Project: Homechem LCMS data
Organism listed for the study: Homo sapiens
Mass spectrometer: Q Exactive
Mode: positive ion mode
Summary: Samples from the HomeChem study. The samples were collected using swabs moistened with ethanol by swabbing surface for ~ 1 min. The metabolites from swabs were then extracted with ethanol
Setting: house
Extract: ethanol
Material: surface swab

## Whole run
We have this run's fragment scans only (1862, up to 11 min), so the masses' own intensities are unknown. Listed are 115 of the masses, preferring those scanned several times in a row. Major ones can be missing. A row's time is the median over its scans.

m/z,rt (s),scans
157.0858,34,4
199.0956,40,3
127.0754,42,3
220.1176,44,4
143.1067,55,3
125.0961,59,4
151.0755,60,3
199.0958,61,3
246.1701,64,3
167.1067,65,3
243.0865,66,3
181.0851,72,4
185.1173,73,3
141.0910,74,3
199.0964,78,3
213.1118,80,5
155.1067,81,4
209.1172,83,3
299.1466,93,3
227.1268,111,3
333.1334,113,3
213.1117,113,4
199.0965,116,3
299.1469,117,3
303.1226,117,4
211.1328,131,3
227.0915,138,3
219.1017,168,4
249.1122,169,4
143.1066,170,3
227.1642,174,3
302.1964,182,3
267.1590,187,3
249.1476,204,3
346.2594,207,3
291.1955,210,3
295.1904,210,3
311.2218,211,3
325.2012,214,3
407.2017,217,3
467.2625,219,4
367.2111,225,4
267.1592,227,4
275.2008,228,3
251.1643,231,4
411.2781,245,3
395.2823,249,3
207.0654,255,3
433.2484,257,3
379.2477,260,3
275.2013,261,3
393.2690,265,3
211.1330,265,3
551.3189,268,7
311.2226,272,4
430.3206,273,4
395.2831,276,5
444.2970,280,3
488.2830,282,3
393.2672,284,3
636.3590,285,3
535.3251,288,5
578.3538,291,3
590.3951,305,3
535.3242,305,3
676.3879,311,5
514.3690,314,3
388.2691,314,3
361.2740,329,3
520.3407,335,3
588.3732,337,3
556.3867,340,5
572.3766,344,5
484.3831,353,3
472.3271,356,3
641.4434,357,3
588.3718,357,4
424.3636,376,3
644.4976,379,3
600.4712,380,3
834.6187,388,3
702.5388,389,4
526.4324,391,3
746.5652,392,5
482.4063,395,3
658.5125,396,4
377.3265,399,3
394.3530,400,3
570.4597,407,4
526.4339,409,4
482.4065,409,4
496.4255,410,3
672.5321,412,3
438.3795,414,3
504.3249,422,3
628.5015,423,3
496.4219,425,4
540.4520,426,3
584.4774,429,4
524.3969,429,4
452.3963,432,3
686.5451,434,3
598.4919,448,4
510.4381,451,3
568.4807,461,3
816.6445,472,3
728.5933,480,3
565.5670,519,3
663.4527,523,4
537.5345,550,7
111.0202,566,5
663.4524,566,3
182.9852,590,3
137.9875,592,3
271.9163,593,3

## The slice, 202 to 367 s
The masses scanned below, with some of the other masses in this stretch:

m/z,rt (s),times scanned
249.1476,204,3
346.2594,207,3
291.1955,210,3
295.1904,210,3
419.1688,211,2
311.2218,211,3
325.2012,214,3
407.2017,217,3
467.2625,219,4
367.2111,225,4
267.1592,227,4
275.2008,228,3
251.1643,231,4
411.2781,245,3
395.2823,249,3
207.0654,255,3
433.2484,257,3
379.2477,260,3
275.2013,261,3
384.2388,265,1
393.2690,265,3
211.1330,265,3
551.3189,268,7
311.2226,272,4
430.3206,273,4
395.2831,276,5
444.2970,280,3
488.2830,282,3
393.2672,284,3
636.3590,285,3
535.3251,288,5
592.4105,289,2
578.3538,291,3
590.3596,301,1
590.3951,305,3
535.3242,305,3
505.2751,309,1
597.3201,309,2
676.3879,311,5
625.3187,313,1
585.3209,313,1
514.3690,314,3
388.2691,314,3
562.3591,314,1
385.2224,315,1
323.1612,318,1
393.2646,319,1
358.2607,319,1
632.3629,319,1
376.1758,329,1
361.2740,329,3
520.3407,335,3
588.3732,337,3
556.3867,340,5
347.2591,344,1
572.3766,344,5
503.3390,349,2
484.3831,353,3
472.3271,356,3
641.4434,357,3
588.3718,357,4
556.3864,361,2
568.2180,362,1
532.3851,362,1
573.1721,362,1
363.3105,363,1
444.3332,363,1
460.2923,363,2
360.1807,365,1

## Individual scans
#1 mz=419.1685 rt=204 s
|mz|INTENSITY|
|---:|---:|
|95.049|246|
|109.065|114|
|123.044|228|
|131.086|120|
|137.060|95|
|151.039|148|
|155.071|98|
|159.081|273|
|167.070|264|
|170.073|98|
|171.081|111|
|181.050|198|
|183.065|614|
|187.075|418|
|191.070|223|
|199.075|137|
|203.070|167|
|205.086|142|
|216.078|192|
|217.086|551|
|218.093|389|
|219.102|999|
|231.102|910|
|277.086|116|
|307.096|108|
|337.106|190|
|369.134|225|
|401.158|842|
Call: Likely formula C22H26O8 ([M+H]+, ion C22H27O8+). (p = 0.93).
Annotated peaks: 95.049 C6H7O+ | 109.065 C7H9O+ | 123.044 C7H7O2+ | 131.086 C10H11+ | 137.060 C8H9O2+ | 151.039 C8H7O3+ | 155.071 C8H11O3+ | 159.081 C11H11O+ | 167.070 C9H11O3+ | 171.081 C12H11O+ | 181.050 C9H9O4+ | 183.065 C9H11O4+ | 187.075 C12H11O2+ | 191.070 C11H11O3+ | 199.075 C13H11O2+ | 203.070 C12H11O3+ | 205.086 C12H13O3+ | 216.078 C13H12O3+• | 217.086 C13H13O3+ | 218.093 C13H14O3+• | 219.102 C13H15O3+ | 231.102 C14H15O3+ | 307.096 C19H15O4+ | 337.106 C20H17O5+ | 369.134 C21H21O6+ | 401.158 C22H25O7+

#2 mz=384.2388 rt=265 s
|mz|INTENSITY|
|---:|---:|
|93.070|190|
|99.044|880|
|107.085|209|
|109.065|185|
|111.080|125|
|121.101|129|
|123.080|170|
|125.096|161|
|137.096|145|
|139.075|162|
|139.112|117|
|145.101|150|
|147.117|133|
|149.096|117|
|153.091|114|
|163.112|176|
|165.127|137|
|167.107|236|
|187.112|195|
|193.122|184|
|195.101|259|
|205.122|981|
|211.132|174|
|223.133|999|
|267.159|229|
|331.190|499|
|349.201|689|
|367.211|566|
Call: Likely formula C20H30O6 ([M+NH4]+, ion C20H34NO6+). (p = 0.97).
Annotated peaks: 93.070 C7H9+ | 99.044 C5H7O2+ | 107.085 C8H11+ | 109.065 C7H9O+ | 111.080 C7H11O+ | 137.096 C9H13O+ | 139.075 C8H11O2+ | 139.112 C9H15O+ | 145.101 C11H13+ | 147.117 C11H15+ | 149.096 C10H13O+ | 153.091 C9H13O2+ | 163.112 C11H15O+ | 165.127 C11H17O+ | 167.107 C10H15O2+ | 187.112 C13H15O+ | 193.122 C12H17O2+ | 195.101 C11H15O3+ | 205.122 C13H17O2+ | 223.133 C13H19O3+ | 267.159 C15H23O4+ | 331.190 C20H27O4+ | 349.201 C20H29O5+ | 367.211 C20H31O6+

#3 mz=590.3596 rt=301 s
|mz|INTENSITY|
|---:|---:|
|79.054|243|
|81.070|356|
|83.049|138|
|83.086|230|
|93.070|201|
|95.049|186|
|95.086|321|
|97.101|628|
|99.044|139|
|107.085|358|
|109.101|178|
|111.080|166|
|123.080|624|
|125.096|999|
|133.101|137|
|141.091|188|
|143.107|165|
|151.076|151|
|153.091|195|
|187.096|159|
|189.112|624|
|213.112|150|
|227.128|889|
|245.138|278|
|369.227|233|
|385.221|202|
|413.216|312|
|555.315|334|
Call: By mass alone: 153.091 C9H13O2+, 151.076 C9H11O2+, 143.107 C8H15O2+, 141.091 C8H13O2+, 133.101 C10H13+, 111.080 C7H11O+, 109.101 C8H13+, 107.085 C8H11+, 99.044 C5H7O2+, 97.101 C7H13+, 95.086 C7H11+, 95.049 C6H7O+, 93.070 C7H9+, 83.086 C6H11+, 83.049 C5H7O+, 81.070 C6H9+, 79.054 C6H7+. No confident formula. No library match.

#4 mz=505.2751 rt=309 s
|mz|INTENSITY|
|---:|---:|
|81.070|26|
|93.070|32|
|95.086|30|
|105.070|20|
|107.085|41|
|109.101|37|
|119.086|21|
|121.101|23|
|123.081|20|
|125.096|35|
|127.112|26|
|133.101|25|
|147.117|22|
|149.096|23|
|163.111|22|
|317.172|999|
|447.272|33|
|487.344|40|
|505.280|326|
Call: Likely formula C26H42O8 ([M+Na]+, ion C26H42NaO8+). (p = 0.94).
Annotated peaks: 107.085 C8H11+ | 317.172 C17H26NaO4+ | 505.280 precursor

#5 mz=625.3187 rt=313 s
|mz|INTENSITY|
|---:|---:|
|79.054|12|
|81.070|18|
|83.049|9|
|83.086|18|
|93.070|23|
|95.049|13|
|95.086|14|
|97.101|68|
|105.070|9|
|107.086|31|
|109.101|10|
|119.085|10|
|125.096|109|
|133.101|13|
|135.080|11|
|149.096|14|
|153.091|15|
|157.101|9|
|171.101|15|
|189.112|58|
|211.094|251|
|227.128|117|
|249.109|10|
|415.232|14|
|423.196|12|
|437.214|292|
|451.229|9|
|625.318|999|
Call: Tentative composition C30H50NaO12+.
Annotated peaks: 79.054 C6H7+ | 81.070 C6H9+ | 83.086 C6H11+ | 93.070 C7H9+ | 95.049 C6H7O+ | 95.086 C7H11+ | 97.101 C7H13+ | 107.086 C8H11+ | 133.101 C10H13+ | 149.096 C10H13O+ | 153.091 C9H13O2+ | 171.101 C9H15O3+ | 189.112 C9H17O4+ | 211.094 C9H16NaO4+ | 227.128 C12H19O4+ | 415.232 C21H35O8+ | 437.214 C21H34NaO8+ | 625.318 precursor

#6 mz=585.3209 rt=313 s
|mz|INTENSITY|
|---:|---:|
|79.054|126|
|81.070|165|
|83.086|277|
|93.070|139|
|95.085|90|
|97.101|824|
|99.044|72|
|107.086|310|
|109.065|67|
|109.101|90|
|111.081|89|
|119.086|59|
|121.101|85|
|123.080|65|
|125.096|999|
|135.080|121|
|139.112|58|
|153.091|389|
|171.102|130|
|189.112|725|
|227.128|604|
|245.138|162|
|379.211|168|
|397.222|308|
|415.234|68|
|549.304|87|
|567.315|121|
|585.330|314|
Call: Tentative formulas, best first: C37H45O6+ 0.65; C30H50O9P+ 0.12. Assuming C37H45O6+: fragment formulas: 379.211 C21H31O6+, 245.138 C12H21O5+, 227.128 C12H19O4+, 189.112 C9H17O4+, 171.102 C9H15O3+, 153.091 C9H13O2+, 139.112 C9H15O+, 119.086 C9H11+, 111.081 C7H11O+, 109.101 C8H13+, 109.065 C7H9O+, 107.086 C8H11+, 99.044 C5H7O2+, 97.101 C7H13+, 95.085 C7H11+, 93.070 C7H9+, 83.086 C6H11+, 81.070 C6H9+, 79.054 C6H7+. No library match.

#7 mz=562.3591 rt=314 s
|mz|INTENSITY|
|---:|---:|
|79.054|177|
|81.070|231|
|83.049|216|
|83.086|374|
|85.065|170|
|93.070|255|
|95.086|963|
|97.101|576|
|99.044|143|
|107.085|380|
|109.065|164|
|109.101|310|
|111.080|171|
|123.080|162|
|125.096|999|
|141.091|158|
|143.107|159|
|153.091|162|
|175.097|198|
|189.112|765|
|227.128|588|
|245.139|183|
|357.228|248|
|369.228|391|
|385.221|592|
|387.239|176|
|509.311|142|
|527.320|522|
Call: Tentative composition C28H52NO10+.
Annotated peaks: 79.054 C6H7+ | 81.070 C6H9+ | 83.049 C5H7O+ | 83.086 C6H11+ | 85.065 C5H9O+ | 93.070 C7H9+ | 95.086 C7H11+ | 97.101 C7H13+ | 99.044 C5H7O2+ | 107.085 C8H11+ | 109.065 C7H9O+ | 109.101 C8H13+ | 111.080 C7H11O+ | 141.091 C8H13O2+ | 143.107 C8H15O2+ | 153.091 C9H13O2+ | 175.097 C8H15O4+ | 189.112 C9H17O4+ | 227.128 C12H19O4+ | 245.139 C12H21O5+ | 357.228 C19H33O6+ | 369.228 C20H33O6+ | 385.221 C20H33O7+ | 387.239 C20H35O7+ | 509.311 C28H45O8+ | 527.320 C28H47O9+

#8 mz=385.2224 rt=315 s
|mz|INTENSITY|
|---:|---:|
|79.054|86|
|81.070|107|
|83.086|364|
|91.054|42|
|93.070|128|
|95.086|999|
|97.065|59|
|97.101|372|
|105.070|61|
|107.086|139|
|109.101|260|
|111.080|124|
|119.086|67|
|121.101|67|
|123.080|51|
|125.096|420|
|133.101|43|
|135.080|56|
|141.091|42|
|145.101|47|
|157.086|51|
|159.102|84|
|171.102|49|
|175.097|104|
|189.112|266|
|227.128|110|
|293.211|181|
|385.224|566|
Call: Tentative formulas, best first: C20H33O7+ 0.90. Assuming C20H33O7+: fragments: 293.211 C18H29O3+, 227.128 C12H19O4+, 189.112 C9H17O4+, 175.097 C8H15O4+, 171.102 C9H15O3+, 159.102 C8H15O3+, 157.086 C8H13O3+, 145.101 C11H13+, 141.091 C8H13O2+, 133.101 C10H13+, 119.086 C9H11+, 111.080 C7H11O+, 109.101 C8H13+, 107.086 C8H11+, 105.070 C8H9+, 97.101 C7H13+, 97.065 C6H9O+, 95.086 C7H11+, 93.070 C7H9+, 91.054 C7H7+, 83.086 C6H11+, 81.070 C6H9+, 79.054 C6H7+. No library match.

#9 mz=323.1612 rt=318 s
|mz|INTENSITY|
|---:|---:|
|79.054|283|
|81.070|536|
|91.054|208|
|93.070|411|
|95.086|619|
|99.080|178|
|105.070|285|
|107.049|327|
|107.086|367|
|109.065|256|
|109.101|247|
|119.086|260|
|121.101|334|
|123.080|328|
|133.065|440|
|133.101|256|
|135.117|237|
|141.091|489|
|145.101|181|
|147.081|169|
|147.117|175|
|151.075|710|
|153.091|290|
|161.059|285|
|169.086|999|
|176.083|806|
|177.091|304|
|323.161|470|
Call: By mass alone: 147.117 C11H15+, 145.101 C11H13+, 141.091 C8H13O2+, 135.117 C10H15+, 133.101 C10H13+, 119.086 C9H11+, 109.101 C8H13+, 109.065 C7H9O+, 107.086 C8H11+, 107.049 C7H7O+, 105.070 C8H9+, 99.080 C6H11O+, 95.086 C7H11+, 93.070 C7H9+, 91.054 C7H7+, 81.070 C6H9+, 79.054 C6H7+. Tentative formulas, best first: C14H28O6P+ 0.19; C16H23N2O5+ 0.12. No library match.

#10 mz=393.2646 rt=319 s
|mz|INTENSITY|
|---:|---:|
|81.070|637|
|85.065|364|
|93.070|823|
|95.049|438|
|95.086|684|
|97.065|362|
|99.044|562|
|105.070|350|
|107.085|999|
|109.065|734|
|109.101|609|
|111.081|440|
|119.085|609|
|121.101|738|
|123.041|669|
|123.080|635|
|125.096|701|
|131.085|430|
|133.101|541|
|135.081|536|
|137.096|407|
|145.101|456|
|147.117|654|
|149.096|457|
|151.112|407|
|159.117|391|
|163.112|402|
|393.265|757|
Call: Tentative composition C23H37O5+. A better scan would help confirm this. (p = 0.67).
Annotated peaks: 81.070 C6H9+ | 85.065 C5H9O+ | 93.070 C7H9+ | 95.049 C6H7O+ | 95.086 C7H11+ | 97.065 C6H9O+ | 99.044 C5H7O2+ | 105.070 C8H9+ | 107.085 C8H11+ | 109.065 C7H9O+ | 109.101 C8H13+ | 111.081 C7H11O+ | 119.085 C9H11+ | 131.085 C10H11+ | 133.101 C10H13+ | 137.096 C9H13O+ | 145.101 C11H13+ | 147.117 C11H15+ | 149.096 C10H13O+ | 151.112 C10H15O+ | 159.117 C12H15+ | 163.112 C11H15O+ | 393.265 precursor

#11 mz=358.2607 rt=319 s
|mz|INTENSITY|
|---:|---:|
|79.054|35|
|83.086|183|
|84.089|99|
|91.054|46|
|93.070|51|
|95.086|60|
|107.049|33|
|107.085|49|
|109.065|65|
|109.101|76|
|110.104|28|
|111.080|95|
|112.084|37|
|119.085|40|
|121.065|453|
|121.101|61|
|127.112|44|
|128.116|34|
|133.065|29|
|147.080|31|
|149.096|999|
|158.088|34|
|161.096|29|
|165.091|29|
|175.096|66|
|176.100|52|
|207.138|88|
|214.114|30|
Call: By mass alone: 149.096 C10H13O+, 121.065 C8H9O+, 111.080 C7H11O+, 109.101 C8H13+, 109.065 C7H9O+, 95.086 C7H11+, 93.070 C7H9+, 83.086 C6H11+. No confident formula. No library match.

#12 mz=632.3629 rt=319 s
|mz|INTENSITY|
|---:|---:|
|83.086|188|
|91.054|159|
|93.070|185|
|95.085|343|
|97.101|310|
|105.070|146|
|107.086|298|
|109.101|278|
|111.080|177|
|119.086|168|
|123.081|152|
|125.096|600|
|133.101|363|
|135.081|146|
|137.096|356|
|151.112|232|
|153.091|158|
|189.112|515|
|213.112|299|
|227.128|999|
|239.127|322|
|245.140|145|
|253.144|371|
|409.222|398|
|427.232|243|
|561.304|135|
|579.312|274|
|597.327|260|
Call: Precursor loses H2O + NH3 to 597.327. By mass alone: 153.091 C9H13O2+, 151.112 C10H15O+, 137.096 C9H13O+, 133.101 C10H13+, 119.086 C9H11+, 111.080 C7H11O+, 109.101 C8H13+, 107.086 C8H11+, 105.070 C8H9+, 97.101 C7H13+, 95.085 C7H11+, 93.070 C7H9+, 91.054 C7H7+, 83.086 C6H11+. Tentative formulas, best first: C31H54NO12+ 0.32. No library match.

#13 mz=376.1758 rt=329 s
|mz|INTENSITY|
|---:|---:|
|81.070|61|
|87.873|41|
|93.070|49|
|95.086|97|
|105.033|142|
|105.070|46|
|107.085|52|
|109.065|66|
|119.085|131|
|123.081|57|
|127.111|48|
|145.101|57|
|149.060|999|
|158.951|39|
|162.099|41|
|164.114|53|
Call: The ion is C20H26NO6+. (p = 1.00). Likely class: Benzene and substituted derivatives.
Annotated peaks: 81.070 C6H9+ | 93.070 C7H9+ | 95.086 C7H11+ | 105.033 C7H5O+ | 105.070 C8H9+ | 107.085 C8H11+ | 109.065 C7H9O+ | 119.085 C9H11+ | 127.111 C8H15O+ | 145.101 C11H13+ | 149.060 C9H9O2+

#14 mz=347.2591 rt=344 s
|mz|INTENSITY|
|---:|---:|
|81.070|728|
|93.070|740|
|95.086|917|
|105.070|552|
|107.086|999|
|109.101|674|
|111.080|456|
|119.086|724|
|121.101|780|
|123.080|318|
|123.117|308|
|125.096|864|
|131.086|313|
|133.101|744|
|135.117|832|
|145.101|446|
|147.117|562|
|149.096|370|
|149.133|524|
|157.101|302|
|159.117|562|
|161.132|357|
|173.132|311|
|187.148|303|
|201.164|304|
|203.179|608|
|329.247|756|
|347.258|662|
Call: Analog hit: Dihydrotestosterone | CC12CCC3C(CCC4CC(=O)CCC43C)C1CCC2O | [M+H]+ | delta +56.0262 | +C3H4O. Formula C22H34O3, [M+H]+. The scaffold is a hypothesis.
Annotated peaks: 81.070 C6H9+ | 93.070 C7H9+ | 95.086 C7H11+ | 105.070 C8H9+ | 107.086 C8H11+ | 109.101 C8H13+ | 111.080 C7H11O+ | 119.086 C9H11+ | 123.117 C9H15+ | 131.086 C10H11+ | 133.101 C10H13+ | 135.117 C10H15+ | 145.101 C11H13+ | 147.117 C11H15+ | 149.096 C10H13O+ | 149.133 C11H17+ | 157.101 C12H13+ | 159.117 C12H15+ | 161.132 C12H17+ | 173.132 C13H17+ | 187.148 C14H19+ | 201.164 C15H21+ | 203.179 C15H23+ | 329.247 C22H33O2+ | 347.258 precursor

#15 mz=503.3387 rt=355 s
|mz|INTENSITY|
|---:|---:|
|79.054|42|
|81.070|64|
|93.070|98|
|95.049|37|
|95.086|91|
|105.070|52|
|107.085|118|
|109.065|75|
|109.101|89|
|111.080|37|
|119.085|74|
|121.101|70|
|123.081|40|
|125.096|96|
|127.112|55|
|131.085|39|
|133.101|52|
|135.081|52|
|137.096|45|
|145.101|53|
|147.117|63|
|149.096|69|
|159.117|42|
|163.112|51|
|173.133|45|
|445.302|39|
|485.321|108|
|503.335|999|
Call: The ion is C30H47O6+. (p = 0.99).
Annotated peaks: 79.054 C6H7+ | 81.070 C6H9+ | 93.070 C7H9+ | 95.049 C6H7O+ | 95.086 C7H11+ | 105.070 C8H9+ | 107.085 C8H11+ | 109.065 C7H9O+ | 109.101 C8H13+ | 111.080 C7H11O+ | 119.085 C9H11+ | 127.112 C8H15O+ | 131.085 C10H11+ | 133.101 C10H13+ | 137.096 C9H13O+ | 145.101 C11H13+ | 147.117 C11H15+ | 149.096 C10H13O+ | 159.117 C12H15+ | 163.112 C11H15O+ | 173.133 C13H17+ | 503.335 precursor

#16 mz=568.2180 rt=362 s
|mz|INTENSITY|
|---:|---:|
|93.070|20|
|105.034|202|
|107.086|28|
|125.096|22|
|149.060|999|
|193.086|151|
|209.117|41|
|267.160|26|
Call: Likely formula C30H30O10 ([M+NH4]+, ion C30H34NO10+). (p = 0.78).
Annotated peaks: 105.034 C7H5O+ | 149.060 C9H9O2+ | 193.086 C11H13O3+ | 209.117 C12H17O3+
Structure candidates for C30H30O10 [M+NH4]+, most likely first: O=C(OCCOCCOC(=O)c1ccccc1C(=O)OCCOCCOC(=O)c1ccccc1)c1ccccc1 (in silico) 0.15 | something else 0.85

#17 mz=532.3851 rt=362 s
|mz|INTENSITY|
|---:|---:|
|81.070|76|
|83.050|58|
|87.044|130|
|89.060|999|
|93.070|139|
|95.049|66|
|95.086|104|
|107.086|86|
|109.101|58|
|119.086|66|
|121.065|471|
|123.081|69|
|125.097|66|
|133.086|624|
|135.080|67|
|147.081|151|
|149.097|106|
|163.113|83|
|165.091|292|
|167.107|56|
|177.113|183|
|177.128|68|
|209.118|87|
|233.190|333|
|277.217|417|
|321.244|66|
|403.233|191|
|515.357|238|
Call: Likely CC(C)(C)CC(C)(C)c1ccc(OCCOCCOCCOCCOCCOCCOCCO)cc1 (C28H50O8, [M+NH4]+). (p = 0.71). Likely class: Benzene and substituted derivatives.
Annotated peaks: 81.070 C6H9+ | 83.050 C5H7O+ | 87.044 C4H7O2+ | 93.070 C7H9+ | 95.049 C6H7O+ | 95.086 C7H11+ | 107.086 C8H11+ | 109.101 C8H13+ | 119.086 C9H11+ | 121.065 C8H9O+ | 147.081 C10H11O+ | 149.097 C10H13O+ | 163.113 C11H15O+ | 165.091 C10H13O2+ | 167.107 C10H15O2+ | 177.128 C12H17O+ | 209.118 C12H17O3+ | 233.190 C16H25O+ from *CCOc1ccc(C(C)(C)CC(C)(C)C)cc1 | 277.217 C18H29O2+ from *CCOCCOc1ccc(C(C)(C)CC(C)(C)C)cc1 | 403.233 C20H35O8+ from *c1ccc(OCCOCCOCCOCCOCCOCCOCCO)cc1 | 515.357 C28H51O8+
Structure candidates for C28H50O8 [M+NH4]+, most likely first: CC(C)(C)CC(C)(C)c1ccc(OCCOCCOCCOCCOCCOCCOCCO)cc1 0.71 | something else 0.29

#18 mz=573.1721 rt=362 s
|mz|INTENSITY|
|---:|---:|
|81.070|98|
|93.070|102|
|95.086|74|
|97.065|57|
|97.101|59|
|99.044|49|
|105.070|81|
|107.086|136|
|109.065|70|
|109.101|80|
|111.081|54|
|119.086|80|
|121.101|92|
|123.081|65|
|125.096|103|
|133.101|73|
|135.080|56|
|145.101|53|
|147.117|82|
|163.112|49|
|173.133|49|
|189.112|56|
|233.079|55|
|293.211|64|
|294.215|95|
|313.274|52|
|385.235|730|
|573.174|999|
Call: Comes out with scan 16, and together they fit one molecule, C30H30O10, as [M+NH4]+ there and [M+Na]+ here. The ion is then C30H30NaO10+.
Annotated peaks: 81.070 C6H9+ | 93.070 C7H9+ | 95.086 C7H11+ | 97.065 C6H9O+ | 97.101 C7H13+ | 99.044 C5H7O2+ | 105.070 C8H9+ | 107.086 C8H11+ | 109.065 C7H9O+ | 109.101 C8H13+ | 111.081 C7H11O+ | 119.086 C9H11+ | 133.101 C10H13+ | 145.101 C11H13+ | 147.117 C11H15+ | 163.112 C11H15O+ | 173.133 C13H17+ | 189.112 C9H17O4+ | 233.079 C11H14NaO4+ | 573.174 precursor

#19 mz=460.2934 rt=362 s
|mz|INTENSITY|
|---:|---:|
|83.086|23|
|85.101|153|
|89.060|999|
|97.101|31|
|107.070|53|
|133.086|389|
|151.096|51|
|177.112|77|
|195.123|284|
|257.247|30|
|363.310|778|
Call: Likely CCCCCCCCCCCCOCCOCCOCCOCCOS(=O)(=O)O or a close isomer (C20H42O8S, [M+NH4]+). (p = 0.75). Likely class: Organic sulfuric acids and derivatives.
Annotated peaks: 85.101 C6H13+ | 89.060 C4H9O2+ | 107.070 C4H11O3+ | 133.086 C6H13O3+ | 151.096 C6H15O4+ | 177.112 C8H17O4+ | 195.123 C8H19O5+ | 363.310 C20H43O5+

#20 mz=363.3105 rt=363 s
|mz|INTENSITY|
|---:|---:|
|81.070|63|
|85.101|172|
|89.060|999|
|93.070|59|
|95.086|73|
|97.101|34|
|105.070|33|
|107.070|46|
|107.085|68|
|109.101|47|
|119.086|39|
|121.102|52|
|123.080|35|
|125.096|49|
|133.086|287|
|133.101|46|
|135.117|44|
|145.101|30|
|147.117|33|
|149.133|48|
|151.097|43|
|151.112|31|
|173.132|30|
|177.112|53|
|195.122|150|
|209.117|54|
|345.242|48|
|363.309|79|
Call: Tentatively 3,6,9,12-Tetraoxatetracosan-1-ol, CCCCCCCCCCCCOCCOCCOCCOCCO or a related isomer (C20H42O5, [M+H]+). (p = 0.57). Likely class: Organooxygen compounds.
Annotated peaks: 81.070 C6H9+ | 85.101 C6H13+ | 93.070 C7H9+ | 95.086 C7H11+ | 107.070 C4H11O3+ | 107.085 C8H11+ | 109.101 C8H13+ | 133.101 C10H13+ | 135.117 C10H15+ | 149.133 C11H17+ | 151.097 C6H15O4+ | 195.122 C8H19O5+ | 363.309 precursor
Structure candidates for C20H42O5 [M+H]+, most likely first: 3,6,9,12-Tetraoxatetracosan-1-ol, CCCCCCCCCCCCOCCOCCOCCOCCO 0.30 | 2-[2-[2-[2-(3-methylundecoxy)ethoxy]ethoxy]ethoxy]ethanol, CCCCCCCCC(C)CCOCCOCCOCCOCCO 0.03 | something else 0.67

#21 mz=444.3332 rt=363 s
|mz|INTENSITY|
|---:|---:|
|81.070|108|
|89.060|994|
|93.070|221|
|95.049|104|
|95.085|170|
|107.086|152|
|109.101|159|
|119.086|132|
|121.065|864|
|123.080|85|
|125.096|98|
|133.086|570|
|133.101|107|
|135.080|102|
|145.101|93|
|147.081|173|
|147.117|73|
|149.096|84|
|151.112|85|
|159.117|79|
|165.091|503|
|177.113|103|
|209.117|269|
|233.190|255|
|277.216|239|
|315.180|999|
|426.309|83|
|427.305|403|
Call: Tentatively CC(C)(C)CC(C)(C)c1ccc(OCCOCCOCCOCCOCCO)cc1 or a related isomer (C24H42O6, [M+NH4]+). (p = 0.52). Likely class: Benzene and substituted derivatives.
Annotated peaks: 81.070 C6H9+ | 93.070 C7H9+ | 95.049 C6H7O+ | 95.085 C7H11+ | 107.086 C8H11+ | 109.101 C8H13+ | 119.086 C9H11+ | 121.065 C8H9O+ | 133.101 C10H13+ | 145.101 C11H13+ | 147.081 C10H11O+ | 147.117 C11H15+ | 149.096 C10H13O+ | 151.112 C10H15O+ | 159.117 C12H15+ | 165.091 C10H13O2+ | 209.117 C12H17O3+ | 233.190 C16H25O+ | 315.180 C16H27O6+ | 427.305 C24H43O6+
Structure candidates for C24H42O6 [M+NH4]+, most likely first: CC(C)(C)CC(C)(C)c1ccc(OCCOCCOCCOCCOCCO)cc1 0.35 | something else 0.65

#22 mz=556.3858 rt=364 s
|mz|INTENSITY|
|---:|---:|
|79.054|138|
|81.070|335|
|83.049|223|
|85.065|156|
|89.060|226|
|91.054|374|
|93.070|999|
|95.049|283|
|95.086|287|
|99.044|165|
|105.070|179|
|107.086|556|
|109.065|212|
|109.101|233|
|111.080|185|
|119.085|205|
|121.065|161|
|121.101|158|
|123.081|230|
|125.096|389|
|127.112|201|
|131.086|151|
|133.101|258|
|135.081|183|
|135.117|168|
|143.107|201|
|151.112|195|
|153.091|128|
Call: Tentative composition C30H54NO8+. This ion alone may not settle the call. (p = 0.71).
Annotated peaks: 79.054 C6H7+ | 81.070 C6H9+ | 83.049 C5H7O+ | 85.065 C5H9O+ | 91.054 C7H7+ | 93.070 C7H9+ | 95.049 C6H7O+ | 95.086 C7H11+ | 99.044 C5H7O2+ | 105.070 C8H9+ | 107.086 C8H11+ | 109.065 C7H9O+ | 109.101 C8H13+ | 111.080 C7H11O+ | 119.085 C9H11+ | 121.065 C8H9O+ | 127.112 C8H15O+ | 131.086 C10H11+ | 133.101 C10H13+ | 135.117 C10H15+ | 143.107 C8H15O2+ | 151.112 C10H15O+ | 153.091 C9H13O2+

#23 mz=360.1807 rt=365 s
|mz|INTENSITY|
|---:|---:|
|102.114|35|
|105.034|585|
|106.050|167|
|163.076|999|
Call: [M+NH4]+ of C20H22O5; best candidate, uncertain: Di(propylene glycol) dibenzoate, CC(COCC(C)OC(=O)c1ccccc1)OC(=O)c1ccccc1. (p = 0.51). Likely class: Benzene and substituted derivatives.
Annotated peaks: 105.034 C7H5O+ | 163.076 C10H11O2+
Structure candidates for C20H22O5 [M+NH4]+, most likely first: Di(propylene glycol) dibenzoate, CC(COCC(C)OC(=O)c1ccccc1)OC(=O)c1ccccc1 0.51 | 2-(2-benzoyloxypropoxy)propyl benzoate, CC(COC(=O)c1ccccc1)OCC(C)OC(=O)c1ccccc1 0.20 | 2-(1-benzoyloxypropan-2-yloxy)propyl benzoate, CC(COC(=O)c1ccccc1)OC(C)COC(=O)c1ccccc1 0.11 | 3-(3-benzoyloxypropoxy)propyl benzoate, O=C(OCCCOCCCOC(=O)c1ccccc1)c1ccccc1 0.05 | something else 0.13

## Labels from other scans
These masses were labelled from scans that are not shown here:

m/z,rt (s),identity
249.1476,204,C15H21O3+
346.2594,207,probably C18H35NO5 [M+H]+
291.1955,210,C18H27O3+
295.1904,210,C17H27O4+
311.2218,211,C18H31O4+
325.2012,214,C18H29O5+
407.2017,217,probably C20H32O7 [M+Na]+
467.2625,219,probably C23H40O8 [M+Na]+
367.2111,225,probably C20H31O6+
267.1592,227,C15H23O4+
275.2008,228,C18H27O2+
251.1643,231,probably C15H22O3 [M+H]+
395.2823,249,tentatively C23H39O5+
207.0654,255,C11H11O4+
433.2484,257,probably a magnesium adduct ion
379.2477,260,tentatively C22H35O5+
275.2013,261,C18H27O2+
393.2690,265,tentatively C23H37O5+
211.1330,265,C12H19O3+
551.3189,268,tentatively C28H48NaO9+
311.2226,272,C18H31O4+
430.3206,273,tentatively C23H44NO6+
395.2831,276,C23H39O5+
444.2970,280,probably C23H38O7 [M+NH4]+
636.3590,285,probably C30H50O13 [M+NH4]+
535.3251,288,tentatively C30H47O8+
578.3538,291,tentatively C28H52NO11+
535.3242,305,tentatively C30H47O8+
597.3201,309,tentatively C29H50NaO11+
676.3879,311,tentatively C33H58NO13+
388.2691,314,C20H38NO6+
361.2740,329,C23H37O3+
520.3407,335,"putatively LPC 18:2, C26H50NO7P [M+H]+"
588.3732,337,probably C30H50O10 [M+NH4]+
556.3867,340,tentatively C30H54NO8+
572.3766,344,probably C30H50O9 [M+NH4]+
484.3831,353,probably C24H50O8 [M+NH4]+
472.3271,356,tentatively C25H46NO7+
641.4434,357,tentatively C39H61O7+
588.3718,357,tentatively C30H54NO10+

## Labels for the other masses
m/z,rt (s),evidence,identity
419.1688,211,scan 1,probably C22H26O8 [M+H]+
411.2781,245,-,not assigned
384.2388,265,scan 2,probably C20H30O6 [M+NH4]+
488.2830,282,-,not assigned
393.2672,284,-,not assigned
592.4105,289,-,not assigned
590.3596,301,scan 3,not assigned
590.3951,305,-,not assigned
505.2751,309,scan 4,probably C26H42O8 [M+Na]+
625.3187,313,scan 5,tentatively C30H50NaO12+
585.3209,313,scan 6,not assigned
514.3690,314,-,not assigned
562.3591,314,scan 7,tentatively C28H52NO10+
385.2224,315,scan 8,not assigned
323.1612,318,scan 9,not assigned
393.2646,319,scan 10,tentatively C23H37O5+
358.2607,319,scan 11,not assigned
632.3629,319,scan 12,not assigned
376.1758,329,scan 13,C20H26NO6+
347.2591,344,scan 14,probably C22H34O3 [M+H]+
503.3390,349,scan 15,C30H47O6+
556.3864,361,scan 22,tentatively C30H54NO8+
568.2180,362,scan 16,probably C30H30O10 [M+NH4]+
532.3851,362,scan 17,"likely CC(C)(C)CC(C)(C)c1ccc(OCCOCCOCCOCCOCCOCCOCCO)cc1, C28H50O8 [M+NH4]+, usually a lab contaminant"
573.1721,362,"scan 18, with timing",probably [M+Na]+ of the molecule that gives 568.2180 (C30H30O10)
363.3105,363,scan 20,"tentatively 3,6,9,12-Tetraoxatetracosan-1-ol or an isomer, C20H42O5 [M+H]+, usually a lab contaminant"
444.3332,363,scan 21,"tentatively CC(C)(C)CC(C)(C)c1ccc(OCCOCCOCCOCCOCCO)cc1 or an isomer, C24H42O6 [M+NH4]+, usually a lab contaminant"
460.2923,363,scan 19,"likely CCCCCCCCCCCCOCCOCCOCCOCCOS(=O)(=O)O or an isomer, C20H42O8S [M+NH4]+, usually a lab contaminant"
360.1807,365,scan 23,"tentatively Di(propylene glycol) dibenzoate, C20H22O5 [M+NH4]+, usually a lab contaminant"

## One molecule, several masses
- At 362 s, 2 masses probably come from one molecule, C30H30O10: 568.2180 [M+NH4]+ and 573.1721 [M+Na]+.